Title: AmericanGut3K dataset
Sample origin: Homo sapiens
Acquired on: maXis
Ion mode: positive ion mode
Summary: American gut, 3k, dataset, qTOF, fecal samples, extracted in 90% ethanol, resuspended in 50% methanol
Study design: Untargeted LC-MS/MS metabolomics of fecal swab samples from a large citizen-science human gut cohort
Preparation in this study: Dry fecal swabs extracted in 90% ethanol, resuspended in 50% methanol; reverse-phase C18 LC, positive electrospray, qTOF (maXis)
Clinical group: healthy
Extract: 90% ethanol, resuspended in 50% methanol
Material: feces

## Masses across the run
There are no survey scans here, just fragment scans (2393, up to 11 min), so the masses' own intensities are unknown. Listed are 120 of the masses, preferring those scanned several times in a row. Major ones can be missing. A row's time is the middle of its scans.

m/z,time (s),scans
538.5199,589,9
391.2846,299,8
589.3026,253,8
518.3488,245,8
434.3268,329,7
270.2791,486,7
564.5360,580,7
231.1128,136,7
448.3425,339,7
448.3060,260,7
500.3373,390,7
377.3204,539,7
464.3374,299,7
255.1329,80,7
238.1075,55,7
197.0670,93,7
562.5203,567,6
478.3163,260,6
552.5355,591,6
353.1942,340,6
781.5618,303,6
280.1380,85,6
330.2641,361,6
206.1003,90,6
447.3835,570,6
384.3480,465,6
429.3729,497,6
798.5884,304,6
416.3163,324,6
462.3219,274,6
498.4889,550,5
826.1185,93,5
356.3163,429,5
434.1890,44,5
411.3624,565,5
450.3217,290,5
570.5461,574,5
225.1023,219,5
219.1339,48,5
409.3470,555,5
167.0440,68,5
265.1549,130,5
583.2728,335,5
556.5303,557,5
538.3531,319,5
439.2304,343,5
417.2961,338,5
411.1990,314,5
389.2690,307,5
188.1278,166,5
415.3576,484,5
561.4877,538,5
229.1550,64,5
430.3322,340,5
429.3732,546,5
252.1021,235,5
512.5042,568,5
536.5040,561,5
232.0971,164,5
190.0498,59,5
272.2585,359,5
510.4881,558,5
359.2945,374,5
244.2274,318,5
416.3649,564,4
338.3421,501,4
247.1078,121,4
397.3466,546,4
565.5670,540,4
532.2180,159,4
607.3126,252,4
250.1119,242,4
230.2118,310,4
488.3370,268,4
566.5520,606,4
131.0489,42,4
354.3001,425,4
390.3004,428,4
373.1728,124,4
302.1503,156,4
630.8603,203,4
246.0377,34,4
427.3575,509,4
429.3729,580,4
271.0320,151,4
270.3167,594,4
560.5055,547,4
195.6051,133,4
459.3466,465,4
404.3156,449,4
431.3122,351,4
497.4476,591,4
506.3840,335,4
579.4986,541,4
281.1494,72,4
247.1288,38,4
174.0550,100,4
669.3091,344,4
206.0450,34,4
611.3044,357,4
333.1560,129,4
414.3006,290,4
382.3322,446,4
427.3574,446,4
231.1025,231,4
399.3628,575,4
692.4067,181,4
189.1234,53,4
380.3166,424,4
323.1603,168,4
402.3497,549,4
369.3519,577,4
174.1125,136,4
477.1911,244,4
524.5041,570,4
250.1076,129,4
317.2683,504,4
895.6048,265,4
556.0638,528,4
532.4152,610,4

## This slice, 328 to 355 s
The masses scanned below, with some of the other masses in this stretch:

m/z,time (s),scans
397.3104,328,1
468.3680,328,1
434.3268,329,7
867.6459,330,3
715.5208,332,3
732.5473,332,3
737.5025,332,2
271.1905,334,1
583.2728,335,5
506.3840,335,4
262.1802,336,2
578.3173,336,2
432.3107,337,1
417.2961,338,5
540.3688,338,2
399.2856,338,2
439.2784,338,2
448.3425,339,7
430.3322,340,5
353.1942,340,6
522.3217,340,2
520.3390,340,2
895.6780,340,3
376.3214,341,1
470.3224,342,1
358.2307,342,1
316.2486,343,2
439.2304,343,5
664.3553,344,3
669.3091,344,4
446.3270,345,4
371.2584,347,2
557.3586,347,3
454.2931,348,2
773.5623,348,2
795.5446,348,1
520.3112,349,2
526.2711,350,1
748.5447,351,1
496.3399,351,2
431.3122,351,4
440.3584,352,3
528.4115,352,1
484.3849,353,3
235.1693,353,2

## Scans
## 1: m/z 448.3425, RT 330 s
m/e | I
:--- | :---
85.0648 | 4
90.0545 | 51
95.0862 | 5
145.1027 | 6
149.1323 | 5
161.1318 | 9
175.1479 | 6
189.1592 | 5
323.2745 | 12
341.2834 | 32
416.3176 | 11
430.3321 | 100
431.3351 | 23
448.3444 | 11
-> Composition C27H46NO4+; not identified further. Confidence 1.00. Likely class: Steroids and steroid derivatives.
Annotated peaks: 85.0648 C5H9O+ | 90.0545 C3H8NO2+ | 95.0862 C7H11+ | 149.1323 C11H17+ | 161.1318 C12H17+ | 175.1479 C13H19+ | 341.2834 C24H37O+ (C3H9NO3 lost) | 430.3321 C27H44NO3+ (H2O lost) | 448.3444 precursor

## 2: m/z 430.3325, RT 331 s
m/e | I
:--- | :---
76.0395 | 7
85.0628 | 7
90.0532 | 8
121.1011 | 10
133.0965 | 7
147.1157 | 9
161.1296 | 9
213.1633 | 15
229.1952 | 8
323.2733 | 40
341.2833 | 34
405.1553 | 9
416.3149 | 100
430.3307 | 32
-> Composition C27H44NO3+; not identified further. Confidence 0.91.
Annotated peaks: 76.0395 C2H6NO2+ | 121.1011 C9H13+ | 147.1157 C11H15+ | 213.1633 C16H21+ | 229.1952 C17H25+ | 323.2733 C24H35+ (C3H9NO3 lost) | 341.2833 C24H37O+ (C3H7NO2 lost) | 416.3149 C26H42NO3+ (CH2 lost) | 430.3307 precursor

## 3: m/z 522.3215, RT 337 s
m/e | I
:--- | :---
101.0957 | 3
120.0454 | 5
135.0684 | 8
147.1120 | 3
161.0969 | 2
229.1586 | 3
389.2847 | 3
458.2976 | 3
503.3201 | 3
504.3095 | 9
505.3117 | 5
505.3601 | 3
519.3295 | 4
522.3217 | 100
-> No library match. No confident formula. Losses from the precursor: H2O to 504.3095. Low-mass fragments fit 147.1120 C6H15N2O2+, 101.0957 C6H13O+.

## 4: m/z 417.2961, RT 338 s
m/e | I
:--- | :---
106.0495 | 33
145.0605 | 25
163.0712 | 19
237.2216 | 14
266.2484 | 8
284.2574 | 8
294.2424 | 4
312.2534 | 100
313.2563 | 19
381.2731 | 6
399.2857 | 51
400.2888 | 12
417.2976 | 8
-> C21H41N2O6+; most likely C21H40N2O6 as [M+H]+. No structure assigned. Confidence 0.99.
Annotated peaks: 106.0495 C3H8NO3+ | 145.0605 C5H9N2O3+ | 163.0712 C5H11N2O4+ | 237.2216 C16H29O+ (C5H12N2O5 lost) | 284.2574 C17H34NO2+ (C4H7NO4 lost) | 294.2424 C18H32NO2+ (C3H9NO4 lost) | 312.2534 C18H34NO3+ (C3H7NO3 lost) | 381.2731 C21H37N2O4+ (2 H2O lost) | 399.2857 C21H39N2O5+ (H2O lost) | 417.2976 precursor
Ranked candidates for C21H40N2O6 [M+H]+: 20% CCCCCCCCCCCCCC(O)CC(=O)NCC(=O)NC(CO)C(=O)O (in silico) | 4% CC(C)CCCCCCCCCCC(O)CC(=O)NCC(=O)NC(CO)C(=O)O (in silico) | 76% other

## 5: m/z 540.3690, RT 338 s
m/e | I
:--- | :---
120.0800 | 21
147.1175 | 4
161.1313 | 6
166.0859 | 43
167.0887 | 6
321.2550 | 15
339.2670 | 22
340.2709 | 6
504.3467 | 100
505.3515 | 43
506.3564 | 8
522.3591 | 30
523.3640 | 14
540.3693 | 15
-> Phe-DCA, CC(CCC(=O)NC(Cc1ccccc1)C(=O)O)C1CCC2C3CCC4CC(O)CCC4(C)C3CC(O)C12C or a close isomer (C33H49NO5, [M+H]+). Confidence 0.92.
Annotated peaks: 120.0800 C8H10N+ | 147.1175 C11H15+ | 161.1313 C12H17+ | 166.0859 C9H12NO2+ | 339.2670 C24H35O+ | 504.3467 C33H46NO3+ (2 H2O lost) | 540.3693 precursor

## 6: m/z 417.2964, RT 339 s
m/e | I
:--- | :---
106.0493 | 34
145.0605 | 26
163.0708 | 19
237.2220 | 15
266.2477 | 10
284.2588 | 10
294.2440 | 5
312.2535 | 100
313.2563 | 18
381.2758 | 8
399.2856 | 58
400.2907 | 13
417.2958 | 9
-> C21H41N2O6+; most likely C21H40N2O6 as [M+H]+. No structure assigned. Confidence 0.99.
Annotated peaks: 106.0493 C3H8NO3+ | 145.0605 C5H9N2O3+ | 163.0708 C5H11N2O4+ | 266.2477 C17H32NO+ (C4H9NO5 lost) | 284.2588 C17H34NO2+ (C4H7NO4 lost) | 312.2535 C18H34NO3+ (C3H7NO3 lost) | 399.2856 C21H39N2O5+ (H2O lost) | 417.2958 precursor
Ranked candidates for C21H40N2O6 [M+H]+: 20% CCCCCCCCCCCCCC(O)CC(=O)NCC(=O)NC(CO)C(=O)O (in silico) | 4% CC(C)CCCCCCCCCCC(O)CC(=O)NCC(=O)NC(CO)C(=O)O (in silico) | 76% other

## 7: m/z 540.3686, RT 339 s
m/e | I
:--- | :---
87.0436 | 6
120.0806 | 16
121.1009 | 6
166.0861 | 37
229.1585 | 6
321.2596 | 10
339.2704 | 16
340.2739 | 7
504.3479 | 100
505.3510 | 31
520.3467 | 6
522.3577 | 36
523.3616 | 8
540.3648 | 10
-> Phe-DCA, CC(CCC(=O)NC(Cc1ccccc1)C(=O)O)C1CCC2C3CCC4CC(O)CCC4(C)C3CC(O)C12C or a close isomer (C33H49NO5, [M+H]+). Confidence 0.92.
Annotated peaks: 87.0436 C4H7O2+ | 120.0806 C8H10N+ | 121.1009 C9H13+ | 166.0861 C9H12NO2+ | 229.1585 C16H21O+ | 504.3479 C33H46NO3+ (2 H2O lost) | 522.3577 C33H48NO4+ (H2O lost) | 540.3648 precursor

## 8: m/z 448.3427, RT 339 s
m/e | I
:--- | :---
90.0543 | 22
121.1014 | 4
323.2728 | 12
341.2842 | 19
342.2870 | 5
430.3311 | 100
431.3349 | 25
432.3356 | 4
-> Level 3: C27H45NO4 | [M+H]+ | CC(CCC(=O)N(C)CC(=O)O)C1CCC2C3CCC4CC(O)CCC4(C)C3CCC12C or isomer.
Annotated peaks: 121.1014 C9H13+ | 323.2728 C24H35+ | 341.2842 C24H37O+ (C3H9NO3 lost) | 430.3311 C27H44NO3+ (H2O lost)

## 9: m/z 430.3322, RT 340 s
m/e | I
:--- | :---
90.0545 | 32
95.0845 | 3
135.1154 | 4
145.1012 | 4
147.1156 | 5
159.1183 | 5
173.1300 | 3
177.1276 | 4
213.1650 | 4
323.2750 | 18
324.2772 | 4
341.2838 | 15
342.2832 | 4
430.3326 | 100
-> Appears at about the same time as scan 8, and the two masses fit one molecule, C27H45NO4, as [M+H]+ there and [M+H-H2O]+ here. So this ion is probably C27H44NO3+.
Annotated peaks: 90.0545 C3H8NO2+ | 95.0845 C7H11+ | 145.1012 C11H13+ | 147.1156 C11H15+ | 177.1276 C12H17O+ | 341.2838 C24H37O+ (C3H7NO2 lost) | 430.3326 precursor

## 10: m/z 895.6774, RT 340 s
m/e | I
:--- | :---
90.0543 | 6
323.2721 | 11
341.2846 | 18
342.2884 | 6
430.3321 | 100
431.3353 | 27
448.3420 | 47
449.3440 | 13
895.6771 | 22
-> Comes out with scan 8, and the two masses fit one molecule, C27H45NO4, as [M+H]+ there and [2M+H]+ here. That would make the ion C54H91N2O8+.
Annotated peaks: 90.0543 C3H8NO2+ | 323.2721 C24H35+ | 430.3321 C27H44NO3+ | 448.3420 C27H46NO4+ | 895.6771 precursor

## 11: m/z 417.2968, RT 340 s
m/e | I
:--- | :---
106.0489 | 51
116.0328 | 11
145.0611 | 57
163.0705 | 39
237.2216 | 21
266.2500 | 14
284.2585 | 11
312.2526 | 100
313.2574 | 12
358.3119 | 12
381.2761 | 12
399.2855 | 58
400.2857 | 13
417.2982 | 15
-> C21H41N2O6+; most likely C21H40N2O6 as [M+H]+. No structure assigned. Confidence 0.96.
Annotated peaks: 106.0489 C3H8NO3+ | 145.0611 C5H9N2O3+ | 163.0705 C5H11N2O4+ | 237.2216 C16H29O+ (C5H12N2O5 lost) | 284.2585 C17H34NO2+ (C4H7NO4 lost) | 312.2526 C18H34NO3+ (C3H7NO3 lost) | 399.2855 C21H39N2O5+ (H2O lost) | 417.2982 precursor
Ranked candidates for C21H40N2O6 [M+H]+: 20% CCCCCCCCCCCCCC(O)CC(=O)NCC(=O)NC(CO)C(=O)O (in silico) | 4% CC(C)CCCCCCCCCCC(O)CC(=O)NCC(=O)NC(CO)C(=O)O (in silico) | 76% other

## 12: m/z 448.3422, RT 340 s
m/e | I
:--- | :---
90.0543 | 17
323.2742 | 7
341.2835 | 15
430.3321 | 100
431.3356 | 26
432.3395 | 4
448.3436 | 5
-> Composition C27H46NO4+; not identified further. Possibly formed in the source. Confidence 1.00.
Annotated peaks: 90.0543 C3H8NO2+ | 341.2835 C24H37O+ (C3H9NO3 lost) | 430.3321 C27H44NO3+ (H2O lost) | 448.3436 precursor

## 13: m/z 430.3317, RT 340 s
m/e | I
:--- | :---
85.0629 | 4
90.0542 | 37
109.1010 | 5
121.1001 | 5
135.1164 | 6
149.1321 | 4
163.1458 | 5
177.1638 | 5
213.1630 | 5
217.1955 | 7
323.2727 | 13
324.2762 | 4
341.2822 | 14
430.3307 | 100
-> Comes out with scan 8, and the two masses fit one molecule, C27H45NO4, as [M+H]+ there and [M+H-H2O]+ here. So this ion is probably C27H44NO3+.
Annotated peaks: 90.0542 C3H8NO2+ | 109.1010 C8H13+ | 121.1001 C9H13+ | 135.1164 C10H15+ | 149.1321 C11H17+ | 177.1638 C13H21+ | 213.1630 C16H21+ | 217.1955 C16H25+ | 323.2727 C24H35+ (C3H9NO3 lost) | 341.2822 C24H37O+ (C3H7NO2 lost) | 430.3307 precursor

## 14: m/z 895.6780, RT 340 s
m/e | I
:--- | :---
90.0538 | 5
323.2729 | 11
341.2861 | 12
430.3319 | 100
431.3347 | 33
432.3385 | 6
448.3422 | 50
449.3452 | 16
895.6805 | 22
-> Comes out with scan 8, and the two masses fit one molecule, C27H45NO4, as [M+H]+ there and [2M+H]+ here. The ion is then C54H91N2O8+.
Annotated peaks: 90.0538 C3H8NO2+ | 323.2729 C24H35+ | 430.3319 C27H44NO3+ | 448.3422 C27H46NO4+ | 895.6805 precursor

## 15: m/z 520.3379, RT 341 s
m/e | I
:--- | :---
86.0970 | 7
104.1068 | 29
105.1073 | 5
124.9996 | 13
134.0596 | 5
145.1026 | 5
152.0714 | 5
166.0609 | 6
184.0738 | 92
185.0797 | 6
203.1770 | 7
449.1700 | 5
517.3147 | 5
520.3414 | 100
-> LPC 18:2, C26H50NO7P, [M+H]+; lysophosphatidylcholine by its class-specific fragments.
Annotated peaks: 86.0970 C5H12N+ | 104.1068 C5H14NO+ | 124.9996 C2H6O4P+ | 134.0596 C8H8NO+ | 184.0738 C5H15NO4P+ | 520.3414 precursor

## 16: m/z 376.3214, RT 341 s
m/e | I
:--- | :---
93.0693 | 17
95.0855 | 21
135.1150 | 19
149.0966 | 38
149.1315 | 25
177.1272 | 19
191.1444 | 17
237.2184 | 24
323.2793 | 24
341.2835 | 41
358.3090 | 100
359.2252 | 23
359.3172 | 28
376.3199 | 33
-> Composition C24H42NO2+; not identified further. Confidence 0.98.
Annotated peaks: 93.0693 C7H9+ | 95.0855 C7H11+ | 149.0966 C10H13O+ | 149.1315 C11H17+ | 177.1272 C12H17O+ (C12H25NO lost) | 341.2835 C24H37O+ (H2O + NH3 lost) | 358.3090 C24H40NO+ (H2O lost) | 359.3172 C24H41NO+• | 376.3199 precursor
Ranked candidates: 39% CC(CCC(N)=O)C1CCC2C3CCC4CC(O)CCC4(C)C3CCC12C as [M+H]+ | 8% CC(CCC=O)C1CCC2C3CC=C4CC(O)CCC4(C)C3CCC12C as [M+NH4]+ | 5% CCC1C(=O)C2C3CCC(CCCN)C3(C)CCC2C2(C)CCC(O)CC12 as [M+H]+ | 48% other

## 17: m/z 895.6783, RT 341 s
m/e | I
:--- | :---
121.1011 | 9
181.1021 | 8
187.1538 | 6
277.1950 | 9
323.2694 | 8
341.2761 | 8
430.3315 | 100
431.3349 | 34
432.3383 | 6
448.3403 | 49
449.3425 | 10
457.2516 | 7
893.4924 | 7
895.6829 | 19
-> Elutes with scan 8, and the two masses fit one molecule, C27H45NO4, as [M+H]+ there and [2M+H]+ here. The ion is then C54H91N2O8+.
Annotated peaks: 121.1011 C9H13+ | 277.1950 C21H25+ | 323.2694 C19H35N2O2+ | 430.3315 C27H44NO3+ | 448.3403 C27H46NO4+ | 457.2516 C34H33O+ | 895.6829 precursor

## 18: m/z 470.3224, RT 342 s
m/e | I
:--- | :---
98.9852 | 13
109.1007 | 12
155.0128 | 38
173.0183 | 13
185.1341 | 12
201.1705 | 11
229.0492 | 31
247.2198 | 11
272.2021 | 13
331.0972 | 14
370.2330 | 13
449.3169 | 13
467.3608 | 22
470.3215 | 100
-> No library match. No confident formula. Low-mass fragments fit 109.1007 C8H13+.

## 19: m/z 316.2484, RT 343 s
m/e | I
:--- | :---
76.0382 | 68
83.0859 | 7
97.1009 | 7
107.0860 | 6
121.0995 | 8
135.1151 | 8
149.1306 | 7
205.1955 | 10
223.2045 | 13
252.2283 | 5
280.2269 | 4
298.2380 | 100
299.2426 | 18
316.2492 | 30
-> Composition C17H34NO4+; not identified further. A better scan would help confirm this. Confidence 0.98.
Annotated peaks: 76.0382 C2H6NO2+ | 83.0859 C6H11+ | 97.1009 C7H13+ | 107.0860 C8H11+ | 205.1955 C15H25+ | 223.2045 C15H27O+ (C2H7NO3 lost) | 280.2269 C17H30NO2+ (2 H2O lost) | 298.2380 C17H32NO3+ (H2O lost) | 316.2492 precursor

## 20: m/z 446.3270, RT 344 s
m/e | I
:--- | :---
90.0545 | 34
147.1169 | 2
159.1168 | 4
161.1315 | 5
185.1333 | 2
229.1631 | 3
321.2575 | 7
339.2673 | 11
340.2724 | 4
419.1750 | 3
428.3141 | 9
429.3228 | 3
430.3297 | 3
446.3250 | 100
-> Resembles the [M+H-H2O]+ spectrum of Pro-DCA (CC(CCC(=O)N1CCCC1C(=O)O)C1CCC2C3CCC4CC(O)CCC4(C)C3CC(O)C12C, m/z 472.3421); the precursor differs by -C2H2. That gives C27H44NO4+. The scaffold is a hypothesis.
Annotated peaks: 90.0545 C3H8NO2+ | 147.1169 C11H15+ | 159.1168 C12H15+ | 161.1315 C12H17+ | 321.2575 C24H33+ | 339.2673 C24H35O+ (C3H9NO3 lost) | 428.3141 C27H42NO3+ (H2O lost) | 446.3250 precursor

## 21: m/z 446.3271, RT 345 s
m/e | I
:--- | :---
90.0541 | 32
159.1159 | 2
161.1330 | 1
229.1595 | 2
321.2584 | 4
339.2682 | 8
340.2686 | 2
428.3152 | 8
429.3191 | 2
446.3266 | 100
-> Composition C27H44NO4+; not identified further. Confidence 1.00. Likely class: Steroids and steroid derivatives.
Annotated peaks: 90.0541 C3H8NO2+ | 159.1159 C12H15+ | 161.1330 C12H17+ | 339.2682 C24H35O+ (C3H9NO3 lost) | 428.3152 C27H42NO3+ (H2O lost) | 446.3266 precursor

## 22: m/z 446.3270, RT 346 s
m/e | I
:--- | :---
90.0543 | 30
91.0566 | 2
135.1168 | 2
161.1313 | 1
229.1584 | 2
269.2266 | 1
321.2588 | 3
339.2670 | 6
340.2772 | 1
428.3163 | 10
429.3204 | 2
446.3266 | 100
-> Composition C27H44NO4+; not identified further. Confidence 1.00.
Annotated peaks: 90.0543 C3H8NO2+ | 135.1168 C10H15+ | 161.1313 C12H17+ | 229.1584 C16H21O+ | 269.2266 C20H29+ (C7H15NO4 lost) | 339.2670 C24H35O+ (C3H9NO3 lost) | 428.3163 C27H42NO3+ (H2O lost) | 446.3266 precursor

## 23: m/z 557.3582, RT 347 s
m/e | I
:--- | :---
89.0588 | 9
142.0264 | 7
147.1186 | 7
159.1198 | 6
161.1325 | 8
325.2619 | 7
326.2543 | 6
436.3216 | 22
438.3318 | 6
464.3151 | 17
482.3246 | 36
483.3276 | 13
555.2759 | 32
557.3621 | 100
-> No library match. No confident formula. Losses from the precursor: C2H5NO2 to 482.3246. Low-mass fragments fit 161.1325 C12H17+.

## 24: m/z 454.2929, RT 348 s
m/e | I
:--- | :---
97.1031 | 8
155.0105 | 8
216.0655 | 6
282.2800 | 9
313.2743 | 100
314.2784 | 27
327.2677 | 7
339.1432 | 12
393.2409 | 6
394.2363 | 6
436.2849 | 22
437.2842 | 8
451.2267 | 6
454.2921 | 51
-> Lipid: LPE 16:0 (C21H44NO7P, [M+H]+).
Annotated peaks: 155.0105 C3H8O5P+ | 454.2921 precursor

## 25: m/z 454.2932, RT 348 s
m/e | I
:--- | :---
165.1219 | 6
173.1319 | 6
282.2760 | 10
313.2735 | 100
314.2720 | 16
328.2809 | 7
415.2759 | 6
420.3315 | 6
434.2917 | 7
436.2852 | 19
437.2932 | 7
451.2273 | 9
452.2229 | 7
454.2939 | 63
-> LPE 16:0, C21H44NO7P, [M+H]+; lysophosphatidylethanolamine by its class-specific fragments.
Annotated peaks: 173.1319 C13H17+ | 313.2735 C19H37O3+ (C2H8NO4P lost) | 454.2939 precursor

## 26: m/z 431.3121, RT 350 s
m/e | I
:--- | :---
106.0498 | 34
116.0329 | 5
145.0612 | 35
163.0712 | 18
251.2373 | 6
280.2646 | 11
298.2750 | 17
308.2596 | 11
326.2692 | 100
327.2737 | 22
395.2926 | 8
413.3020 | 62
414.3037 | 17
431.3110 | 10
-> C22H43N2O6+; most likely C22H42N2O6 as [M+H]+. No structure assigned. Confidence 0.99.
Annotated peaks: 106.0498 C3H8NO3+ | 145.0612 C5H9N2O3+ | 163.0712 C5H11N2O4+ | 251.2373 C17H31O+ (C5H12N2O5 lost) | 326.2692 C19H36NO3+ (C3H7NO3 lost) | 431.3110 precursor
Ranked candidates for C22H42N2O6 [M+H]+: 46% N-3-hydroxy-13-methyl-hexadecanoyl glycyl-serine, CC(C)CCCCCCCCCCCC(O)CC(=O)NCC(=O)NC(CO)C(=O)O | 4% CCCCCCCCCCCCCCC(O)CC(=O)NCC(=O)NC(CO)C(=O)O (in silico) | 50% other

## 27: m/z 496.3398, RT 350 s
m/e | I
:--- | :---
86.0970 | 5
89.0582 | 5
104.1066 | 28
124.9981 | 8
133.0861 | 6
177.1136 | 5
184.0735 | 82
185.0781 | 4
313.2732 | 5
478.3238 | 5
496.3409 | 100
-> lysophosphatidylcholine; LPC 16:0; C24H50NO7P; [M+H]+.
Annotated peaks: 86.0970 C5H12N+ | 104.1066 C5H14NO+ | 184.0735 C5H15NO4P+ | 313.2732 C19H37O3+ (C5H14NO4P lost) | 496.3409 precursor

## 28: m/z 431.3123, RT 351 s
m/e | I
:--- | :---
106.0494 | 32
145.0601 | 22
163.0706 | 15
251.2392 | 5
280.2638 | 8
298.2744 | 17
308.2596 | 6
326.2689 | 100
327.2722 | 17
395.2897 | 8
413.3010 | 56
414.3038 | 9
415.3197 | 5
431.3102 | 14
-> C22H43N2O6+; most likely C22H42N2O6 as [M+H]+. No structure assigned. Confidence 0.99.
Annotated peaks: 106.0494 C3H8NO3+ | 145.0601 C5H9N2O3+ | 163.0706 C5H11N2O4+ | 280.2638 C18H34NO+ (C4H9NO5 lost) | 298.2744 C18H36NO2+ (C4H7NO4 lost) | 326.2689 C19H36NO3+ (C3H7NO3 lost) | 395.2897 C22H39N2O4+ (2 H2O lost) | 413.3010 C22H41N2O5+ (H2O lost) | 431.3102 precursor
Ranked candidates for C22H42N2O6 [M+H]+: 46% N-3-hydroxy-13-methyl-hexadecanoyl glycyl-serine, CC(C)CCCCCCCCCCCC(O)CC(=O)NCC(=O)NC(CO)C(=O)O | 4% CCCCCCCCCCCCCCC(O)CC(=O)NCC(=O)NC(CO)C(=O)O (in silico) | 50% other

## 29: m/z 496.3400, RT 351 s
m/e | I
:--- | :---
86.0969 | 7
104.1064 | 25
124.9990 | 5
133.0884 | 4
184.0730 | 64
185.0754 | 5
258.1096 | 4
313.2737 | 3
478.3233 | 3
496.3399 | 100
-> Fragments are those of a lysophosphatidylcholine. Mass fits LPC 16:0, C24H50NO7P, as [M+H]+. Branching and the place of the chain on the backbone are not determined.
Annotated peaks: 86.0969 C5H12N+ | 104.1064 C5H14NO+ | 124.9990 C2H6O4P+ | 184.0730 C5H15NO4P+ | 258.1096 C8H21NO6P+ | 313.2737 C19H37O3+ (C5H14NO4P lost) | 496.3399 precursor

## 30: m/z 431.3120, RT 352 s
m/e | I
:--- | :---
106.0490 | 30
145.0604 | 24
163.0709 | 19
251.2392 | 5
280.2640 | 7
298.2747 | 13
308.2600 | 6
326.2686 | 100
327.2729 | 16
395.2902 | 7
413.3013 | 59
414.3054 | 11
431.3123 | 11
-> C22H43N2O6+; most likely C22H42N2O6 as [M+H]+. No structure assigned. Confidence 1.00.
Annotated peaks: 106.0490 C3H8NO3+ | 145.0604 C5H9N2O3+ | 163.0709 C5H11N2O4+ | 326.2686 C19H36NO3+ (C3H7NO3 lost) | 395.2902 C22H39N2O4+ (2 H2O lost) | 413.3013 C22H41N2O5+ (H2O lost) | 431.3123 precursor
Ranked candidates for C22H42N2O6 [M+H]+: 46% N-3-hydroxy-13-methyl-hexadecanoyl glycyl-serine, CC(C)CCCCCCCCCCCC(O)CC(=O)NCC(=O)NC(CO)C(=O)O | 4% CCCCCCCCCCCCCCC(O)CC(=O)NCC(=O)NC(CO)C(=O)O (in silico) | 50% other

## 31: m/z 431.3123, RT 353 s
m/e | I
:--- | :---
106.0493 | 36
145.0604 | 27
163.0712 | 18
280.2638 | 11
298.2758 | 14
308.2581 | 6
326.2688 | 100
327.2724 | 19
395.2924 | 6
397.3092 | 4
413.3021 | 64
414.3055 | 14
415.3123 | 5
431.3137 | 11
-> C22H43N2O6+; most likely C22H42N2O6 as [M+H]+. No structure assigned. Confidence 1.00.
Annotated peaks: 106.0493 C3H8NO3+ | 145.0604 C5H9N2O3+ | 163.0712 C5H11N2O4+ | 280.2638 C18H34NO+ (C4H9NO5 lost) | 308.2581 C19H34NO2+ (C3H9NO4 lost) | 326.2688 C19H36NO3+ (C3H7NO3 lost) | 431.3137 precursor
Ranked candidates for C22H42N2O6 [M+H]+: 46% N-3-hydroxy-13-methyl-hexadecanoyl glycyl-serine, CC(C)CCCCCCCCCCCC(O)CC(=O)NCC(=O)NC(CO)C(=O)O | 4% CCCCCCCCCCCCCCC(O)CC(=O)NCC(=O)NC(CO)C(=O)O (in silico) | 50% other

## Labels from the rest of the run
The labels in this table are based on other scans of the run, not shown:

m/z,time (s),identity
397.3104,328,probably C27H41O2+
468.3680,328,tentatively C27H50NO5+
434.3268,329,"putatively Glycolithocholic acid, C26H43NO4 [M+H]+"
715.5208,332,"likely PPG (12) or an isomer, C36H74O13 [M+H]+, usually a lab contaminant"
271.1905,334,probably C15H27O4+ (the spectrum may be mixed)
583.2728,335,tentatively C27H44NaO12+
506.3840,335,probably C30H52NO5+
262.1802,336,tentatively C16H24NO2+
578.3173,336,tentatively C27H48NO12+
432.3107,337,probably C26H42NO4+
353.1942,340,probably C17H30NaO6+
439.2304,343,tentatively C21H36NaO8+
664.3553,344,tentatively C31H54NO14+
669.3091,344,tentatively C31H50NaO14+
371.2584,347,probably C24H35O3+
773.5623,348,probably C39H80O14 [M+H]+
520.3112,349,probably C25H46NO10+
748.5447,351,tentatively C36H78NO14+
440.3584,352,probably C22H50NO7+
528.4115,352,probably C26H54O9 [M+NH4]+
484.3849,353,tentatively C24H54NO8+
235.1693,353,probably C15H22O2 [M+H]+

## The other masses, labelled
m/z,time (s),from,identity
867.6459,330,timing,probably [2M+H]+ of the molecule that gives 434.3268 (putatively Glycolithocholic acid)
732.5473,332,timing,"probably [M+NH4]+ of the molecule that gives 715.5208 (likely PPG (12) or an isomer), usually a lab contaminant"
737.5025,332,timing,"probably [M+Na]+ of the molecule that gives 715.5208 (likely PPG (12) or an isomer), usually a lab contaminant"
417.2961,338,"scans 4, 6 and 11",probably C21H40N2O6 [M+H]+
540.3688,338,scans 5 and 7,"Phe-DCA or an isomer, C33H49NO5 [M+H]+"
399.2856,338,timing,probably [M+H-H2O]+ of the molecule that gives 417.2961 (C21H40N2O6)
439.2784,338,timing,probably [M+Na]+ of the molecule that gives 417.2961 (C21H40N2O6)
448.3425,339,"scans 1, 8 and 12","tentatively CC(CCC(=O)N(C)CC(=O)O)C1CCC2C3CCC4CC(O)CCC4(C)C3CCC12C or an isomer, C27H45NO4 [M+H]+"
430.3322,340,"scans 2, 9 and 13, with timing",probably [M+H-H2O]+ of the molecule that gives 448.3425 (C27H45NO4)
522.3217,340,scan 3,unknown
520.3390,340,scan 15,"LPC 18:2, C26H50NO7P [M+H]+"
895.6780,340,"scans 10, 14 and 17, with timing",probably [2M+H]+ of the molecule that gives 448.3425 (C27H45NO4)
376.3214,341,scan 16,C24H42NO2+
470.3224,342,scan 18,unknown
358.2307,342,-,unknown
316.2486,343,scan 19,probably C17H34NO4+
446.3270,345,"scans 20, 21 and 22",C27H44NO4+
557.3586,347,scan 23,unknown
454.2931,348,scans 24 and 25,"LPE 16:0, C21H44NO7P [M+H]+"
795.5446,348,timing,probably [M+Na]+ of the molecule that gives 773.5623 (C39H80O14)
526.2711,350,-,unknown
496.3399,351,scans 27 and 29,"LPC 16:0, C24H50NO7P [M+H]+"
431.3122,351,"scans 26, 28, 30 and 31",probably C22H42N2O6 [M+H]+

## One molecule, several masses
- At 329 s, 2 masses probably come from one molecule, putatively Glycolithocholic acid (C26H43NO4): 434.3268 [M+H]+ and 867.6459 [2M+H]+.
- At 332 s, 3 masses probably come from one molecule, likely PPG (12) or an isomer (C36H74O13), usually a lab contaminant: 715.5208 [M+H]+, 737.5025 [M+Na]+ and 732.5473 [M+NH4]+.
- At 338 s, 3 masses probably come from one molecule, C21H40N2O6: 417.2961 [M+H]+, 439.2784 [M+Na]+ and 399.2856 [M+H-H2O]+.
- At 339 s, 3 masses probably come from one molecule, tentatively CC(CCC(=O)N(C)CC(=O)O)C1CCC2C3CCC4CC(O)CCC4(C)C3CCC12C or an isomer (C27H45NO4): 448.3425 [M+H]+, 430.3322 [M+H-H2O]+ and 895.6780 [2M+H]+.
- At 348 s, 2 masses probably come from one molecule, C39H80O14: 773.5623 [M+H]+ and 795.5446 [M+Na]+.